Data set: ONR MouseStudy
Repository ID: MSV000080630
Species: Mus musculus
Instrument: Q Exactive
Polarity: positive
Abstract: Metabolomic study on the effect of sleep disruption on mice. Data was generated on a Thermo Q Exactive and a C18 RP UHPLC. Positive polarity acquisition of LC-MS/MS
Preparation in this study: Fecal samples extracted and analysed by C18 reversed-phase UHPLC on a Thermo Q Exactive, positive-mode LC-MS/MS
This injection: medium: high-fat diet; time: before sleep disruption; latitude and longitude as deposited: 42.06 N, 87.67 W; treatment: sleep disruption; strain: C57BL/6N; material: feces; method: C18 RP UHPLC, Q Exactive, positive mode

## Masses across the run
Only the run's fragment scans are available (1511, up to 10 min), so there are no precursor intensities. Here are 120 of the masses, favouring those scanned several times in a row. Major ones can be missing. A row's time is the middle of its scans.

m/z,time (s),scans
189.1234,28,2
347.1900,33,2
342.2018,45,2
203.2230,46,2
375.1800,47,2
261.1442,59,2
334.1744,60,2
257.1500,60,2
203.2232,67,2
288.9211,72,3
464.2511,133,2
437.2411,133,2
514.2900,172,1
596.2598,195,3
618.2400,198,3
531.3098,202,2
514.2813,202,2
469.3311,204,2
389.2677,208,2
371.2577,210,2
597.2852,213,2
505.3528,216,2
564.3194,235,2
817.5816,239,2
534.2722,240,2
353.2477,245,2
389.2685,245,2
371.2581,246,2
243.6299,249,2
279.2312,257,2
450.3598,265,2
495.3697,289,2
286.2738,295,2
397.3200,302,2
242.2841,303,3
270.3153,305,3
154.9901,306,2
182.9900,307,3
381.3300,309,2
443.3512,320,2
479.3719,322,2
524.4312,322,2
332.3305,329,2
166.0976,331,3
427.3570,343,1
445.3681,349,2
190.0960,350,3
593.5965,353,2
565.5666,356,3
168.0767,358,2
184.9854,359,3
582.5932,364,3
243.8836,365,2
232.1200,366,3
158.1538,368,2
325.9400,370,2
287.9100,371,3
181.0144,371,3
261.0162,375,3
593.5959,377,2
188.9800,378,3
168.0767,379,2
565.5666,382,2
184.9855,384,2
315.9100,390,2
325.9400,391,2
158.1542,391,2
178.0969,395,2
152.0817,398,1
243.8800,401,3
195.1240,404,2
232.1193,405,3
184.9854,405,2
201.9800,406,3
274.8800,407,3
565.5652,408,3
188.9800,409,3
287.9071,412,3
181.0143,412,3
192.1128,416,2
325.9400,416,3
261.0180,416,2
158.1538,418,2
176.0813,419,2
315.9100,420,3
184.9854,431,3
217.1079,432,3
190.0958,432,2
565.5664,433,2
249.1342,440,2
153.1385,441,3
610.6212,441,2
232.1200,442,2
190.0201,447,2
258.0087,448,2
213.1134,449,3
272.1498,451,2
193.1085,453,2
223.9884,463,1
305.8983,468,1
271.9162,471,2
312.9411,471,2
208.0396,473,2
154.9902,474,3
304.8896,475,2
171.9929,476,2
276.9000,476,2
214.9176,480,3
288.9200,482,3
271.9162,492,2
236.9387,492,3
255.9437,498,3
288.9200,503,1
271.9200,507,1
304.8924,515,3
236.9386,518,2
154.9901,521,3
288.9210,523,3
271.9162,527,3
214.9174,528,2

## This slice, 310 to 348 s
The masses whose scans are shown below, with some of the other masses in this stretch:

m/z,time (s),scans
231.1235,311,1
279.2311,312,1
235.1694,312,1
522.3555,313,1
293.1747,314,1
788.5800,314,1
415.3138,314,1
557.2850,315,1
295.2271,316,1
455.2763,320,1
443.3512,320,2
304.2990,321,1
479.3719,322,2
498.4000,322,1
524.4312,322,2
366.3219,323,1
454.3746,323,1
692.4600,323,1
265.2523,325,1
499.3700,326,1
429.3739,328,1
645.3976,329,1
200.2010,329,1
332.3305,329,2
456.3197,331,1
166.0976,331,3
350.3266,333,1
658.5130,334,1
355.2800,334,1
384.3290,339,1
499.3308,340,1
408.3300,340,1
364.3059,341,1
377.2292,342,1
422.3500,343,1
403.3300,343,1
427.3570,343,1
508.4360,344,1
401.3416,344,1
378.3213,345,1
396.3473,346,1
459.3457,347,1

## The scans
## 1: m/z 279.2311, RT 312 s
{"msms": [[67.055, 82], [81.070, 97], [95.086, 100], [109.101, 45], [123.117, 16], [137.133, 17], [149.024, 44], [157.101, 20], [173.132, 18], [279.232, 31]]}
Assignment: Tentatively the lipid FA 18:2;O (C18H32O3, [M+H-H2O]+). Estimated probability 0.54.

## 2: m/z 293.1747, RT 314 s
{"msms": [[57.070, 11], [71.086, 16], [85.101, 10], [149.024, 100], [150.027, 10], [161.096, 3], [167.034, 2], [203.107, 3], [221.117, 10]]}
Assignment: Fragments: 221.117 C13H17O3+, 149.024 C8H5O3+, 85.101 C6H13+, 71.086 C5H11+, 57.070 C4H9+. Likely formula C17H24O4 ([M+H]+, ion C17H25O4+). Estimated probability 0.99. Class: Benzene and substituted derivatives.
Possible structures for C17H24O4 [M+H]+ (probability): monoisononyl phthalate, CC(C)CCCCCCOC(=O)c1ccccc1C(=O)O: 0.11; 2-nonoxycarbonylbenzoic acid, CCCCCCCCCOC(=O)c1ccccc1C(=O)O: 0.09; other: 0.80

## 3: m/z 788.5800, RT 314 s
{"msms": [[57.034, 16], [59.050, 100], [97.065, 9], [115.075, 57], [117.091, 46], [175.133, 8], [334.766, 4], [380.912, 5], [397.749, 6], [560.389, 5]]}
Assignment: Low-mass fragments fit 117.091 C6H13O2+, 59.050 C3H7O+, 57.034 C3H5O+. Formula: undetermined. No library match.

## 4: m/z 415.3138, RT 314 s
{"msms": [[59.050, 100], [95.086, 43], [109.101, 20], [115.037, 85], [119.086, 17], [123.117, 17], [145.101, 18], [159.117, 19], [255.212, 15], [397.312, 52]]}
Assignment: Low-mass fragments fit 159.117 C12H15+, 145.101 C11H13+, 109.101 C8H13+, 95.086 C7H11+, 59.050 C3H7O+. Formula: undetermined. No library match.

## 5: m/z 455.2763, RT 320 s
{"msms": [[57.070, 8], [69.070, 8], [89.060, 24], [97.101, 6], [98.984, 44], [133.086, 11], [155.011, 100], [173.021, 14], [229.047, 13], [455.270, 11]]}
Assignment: Fragment formulas: 229.047 C6H14O7P+, 173.021 C3H10O6P+, 155.011 C3H8O5P+, 133.086 C6H13O3+, 98.984 H4O4P+, 89.060 C4H9O2+. Tentatively the lipid LPG O-15:1 (C21H43O8P, [M+H]+). Estimated probability 0.70.

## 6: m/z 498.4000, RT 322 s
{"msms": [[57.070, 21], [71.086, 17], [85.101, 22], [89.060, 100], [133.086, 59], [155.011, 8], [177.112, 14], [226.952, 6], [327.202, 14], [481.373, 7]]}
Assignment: Tentatively CCCCCCCCCCCOCCOCCOCCOCCOCCOCCOCCO or a related isomer (C25H52O8, [M+NH4]+). Estimated probability 0.53.

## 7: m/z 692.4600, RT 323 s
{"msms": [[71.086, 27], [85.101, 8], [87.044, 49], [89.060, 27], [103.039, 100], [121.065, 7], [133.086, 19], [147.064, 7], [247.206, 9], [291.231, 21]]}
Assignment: Fragment formulas: 291.231 C19H31O2+, 133.086 C6H13O3+, 103.039 C4H7O3+, 89.060 C4H9O2+, 87.044 C4H7O2+, 71.086 C5H11+. Tentatively CCCCCCCCCc1ccc(OCCOCCOCCOCCOCCOCCOCCOCCOCCOCC(=O)O)cc1 or a related isomer (C35H62O12, [M+NH4]+). Estimated probability 0.53.
Possible structures for C35H62O12 [M+NH4]+ (probability): CCCCCCCCCc1ccc(OCCOCCOCCOCCOCCOCCOCCOCCOCCOCC(=O)O)cc1: 0.42; CCC(C)CCC(CC)c1ccc(OCCOCCOCCOCCOCCOCCOCCOCCOCCOCC(=O)O)cc1: 0.06; other: 0.52

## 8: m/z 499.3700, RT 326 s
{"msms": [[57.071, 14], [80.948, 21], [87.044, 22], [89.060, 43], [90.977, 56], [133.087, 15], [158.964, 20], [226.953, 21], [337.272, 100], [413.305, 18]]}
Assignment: Low-mass fragments fit 133.087 C6H13O3+, 89.060 C4H9O2+, 87.044 C4H7O2+, 57.071 C4H9+. Often a marker: 89.060 (polyethylene glycol unit); isomers are possible. Formula: undetermined. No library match.

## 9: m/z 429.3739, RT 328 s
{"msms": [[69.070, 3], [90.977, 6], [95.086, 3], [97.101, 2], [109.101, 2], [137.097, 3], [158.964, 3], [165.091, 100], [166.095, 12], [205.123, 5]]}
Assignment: Likely formula C29H48O2 ([M+H]+, ion C29H49O2+). Estimated probability 0.74. Class: Prenol lipids.
Possible structures (probability): Cc1c(C)c2c(c(C)c1O)CCC(C)(C=CCC(C)CCCC(C)CCCC(C)C)O2 as [M+H]+: 0.13; Cc1c(C)c2c(c(C)c1O)CCC(C)(CCCC(C)CCCC(C)CCCC(C)(C)O)O2 as [M+H-H2O]+: 0.07; 13-hydroxy-alpha-tocopherol, Cc1c(C)c2c(c(C)c1O)CCC(C)(CCCC(C)CCCC(C)CCCC(C)CO)O2 as [M+H-H2O]+: 0.04; other: 0.76

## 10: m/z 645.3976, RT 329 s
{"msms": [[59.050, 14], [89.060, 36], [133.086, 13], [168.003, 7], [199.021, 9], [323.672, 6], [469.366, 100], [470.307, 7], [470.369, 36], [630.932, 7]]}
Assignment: Losses from the precursor: C6H8O6 to 469.366. Assigned ions: 199.021 C6H8NaO6+, 59.050 C3H7O+. Likely formula C35H58O9 ([M+Na]+, ion C35H58NaO9+). Estimated probability 0.88.

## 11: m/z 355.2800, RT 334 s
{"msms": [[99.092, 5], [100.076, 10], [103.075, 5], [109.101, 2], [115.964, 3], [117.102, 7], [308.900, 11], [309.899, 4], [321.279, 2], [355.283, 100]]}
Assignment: Best ion formula, uncertain: C19H40NaO4+. Another ion of the same compound would help confirm this.

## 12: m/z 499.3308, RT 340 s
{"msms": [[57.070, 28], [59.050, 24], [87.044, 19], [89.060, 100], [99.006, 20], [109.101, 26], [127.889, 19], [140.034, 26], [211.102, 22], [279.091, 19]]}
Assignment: Low-mass fragments fit 140.034 C6H6NO3+, 109.101 C8H13+, 89.060 C4H9O2+, 59.050 C3H7O+, 57.070 C4H9+. Often a marker: 89.060 (polyethylene glycol unit); isomers are possible. Formula: undetermined. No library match.

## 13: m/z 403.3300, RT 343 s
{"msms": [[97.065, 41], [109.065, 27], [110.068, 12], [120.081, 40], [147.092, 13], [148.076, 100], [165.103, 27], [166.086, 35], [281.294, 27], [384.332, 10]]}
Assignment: Likely formula C25H42N2O2 ([M+H]+, ion C25H43N2O2+). A better scan would help confirm this. Estimated probability 0.80.

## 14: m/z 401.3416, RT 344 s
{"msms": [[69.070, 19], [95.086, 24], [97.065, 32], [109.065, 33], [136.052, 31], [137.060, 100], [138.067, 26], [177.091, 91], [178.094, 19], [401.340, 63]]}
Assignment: Best ion formula, uncertain: C27H45O2+. A better scan would help confirm this. Estimated probability 0.86.

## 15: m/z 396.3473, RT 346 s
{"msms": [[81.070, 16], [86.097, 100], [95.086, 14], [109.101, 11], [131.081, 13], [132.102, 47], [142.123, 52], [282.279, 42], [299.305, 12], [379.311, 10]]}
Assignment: Formula candidates: C24H46NO3+, score 0.83. Top candidate: [M+H]+ of C24H45NO3. If C24H46NO3+: fragment formulas: 282.279 C18H36NO+, 142.123 C8H16NO+, 132.102 C6H14NO2+, 95.086 C7H11+, 86.097 C5H12N+, 81.070 C6H9+. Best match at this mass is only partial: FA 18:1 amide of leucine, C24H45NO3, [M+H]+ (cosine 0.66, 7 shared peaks). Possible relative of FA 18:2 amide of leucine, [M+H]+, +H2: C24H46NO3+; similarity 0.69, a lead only.

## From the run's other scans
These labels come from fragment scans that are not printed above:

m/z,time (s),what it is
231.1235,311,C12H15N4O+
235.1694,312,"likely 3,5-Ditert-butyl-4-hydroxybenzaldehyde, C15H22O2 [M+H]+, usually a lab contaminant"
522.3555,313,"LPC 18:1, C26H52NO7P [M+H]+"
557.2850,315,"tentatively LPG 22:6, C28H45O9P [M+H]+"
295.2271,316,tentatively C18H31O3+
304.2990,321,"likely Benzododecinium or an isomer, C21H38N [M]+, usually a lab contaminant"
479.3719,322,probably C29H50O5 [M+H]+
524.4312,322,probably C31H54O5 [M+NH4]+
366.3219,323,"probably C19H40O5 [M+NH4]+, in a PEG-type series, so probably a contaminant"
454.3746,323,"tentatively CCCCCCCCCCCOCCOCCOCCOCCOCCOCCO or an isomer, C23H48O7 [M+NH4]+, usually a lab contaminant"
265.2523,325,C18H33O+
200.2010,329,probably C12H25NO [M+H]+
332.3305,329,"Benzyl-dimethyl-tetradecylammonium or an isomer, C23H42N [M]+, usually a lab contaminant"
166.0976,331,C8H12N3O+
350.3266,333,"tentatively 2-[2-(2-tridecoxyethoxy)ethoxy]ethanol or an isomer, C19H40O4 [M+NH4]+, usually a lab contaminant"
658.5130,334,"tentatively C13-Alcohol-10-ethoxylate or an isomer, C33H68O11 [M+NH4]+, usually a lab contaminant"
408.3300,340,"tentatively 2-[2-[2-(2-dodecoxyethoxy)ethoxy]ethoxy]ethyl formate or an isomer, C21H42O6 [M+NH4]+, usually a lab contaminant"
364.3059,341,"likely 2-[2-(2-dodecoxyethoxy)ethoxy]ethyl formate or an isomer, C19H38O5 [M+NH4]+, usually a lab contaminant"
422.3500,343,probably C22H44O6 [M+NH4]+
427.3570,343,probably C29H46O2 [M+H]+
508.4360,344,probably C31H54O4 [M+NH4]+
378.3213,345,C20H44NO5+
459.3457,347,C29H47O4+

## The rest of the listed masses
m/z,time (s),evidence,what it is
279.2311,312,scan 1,"tentatively FA 18:2;O, C18H32O3 [M+H-H2O]+"
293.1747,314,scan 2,probably C17H24O4 [M+H]+
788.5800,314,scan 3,unknown
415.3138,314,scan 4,unknown
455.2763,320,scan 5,"tentatively LPG O-15:1, C21H43O8P [M+H]+"
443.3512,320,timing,probably [M+H-2H2O]+ of the molecule that gives 479.3719 (C29H50O5)
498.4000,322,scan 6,"tentatively CCCCCCCCCCCOCCOCCOCCOCCOCCOCCOCCO or an isomer, C25H52O8 [M+NH4]+, usually a lab contaminant"
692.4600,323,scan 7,"tentatively CCCCCCCCCc1ccc(OCCOCCOCCOCCOCCOCCOCCOCCOCCOCC(=O)O)cc1 or an isomer, C35H62O12 [M+NH4]+, usually a lab contaminant"
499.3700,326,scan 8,unknown
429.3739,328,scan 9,probably C29H48O2 [M+H]+
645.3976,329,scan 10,probably C35H58O9 [M+Na]+
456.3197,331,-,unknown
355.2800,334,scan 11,tentatively C19H40NaO4+
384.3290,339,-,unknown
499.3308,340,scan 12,unknown
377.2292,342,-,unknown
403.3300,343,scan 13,probably C25H42N2O2 [M+H]+
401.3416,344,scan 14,tentatively C27H45O2+
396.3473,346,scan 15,unknown

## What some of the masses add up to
- At 322 s, 2 masses probably come from one molecule, C29H50O5: 479.3719 [M+H]+ and 443.3512 [M+H-2H2O]+.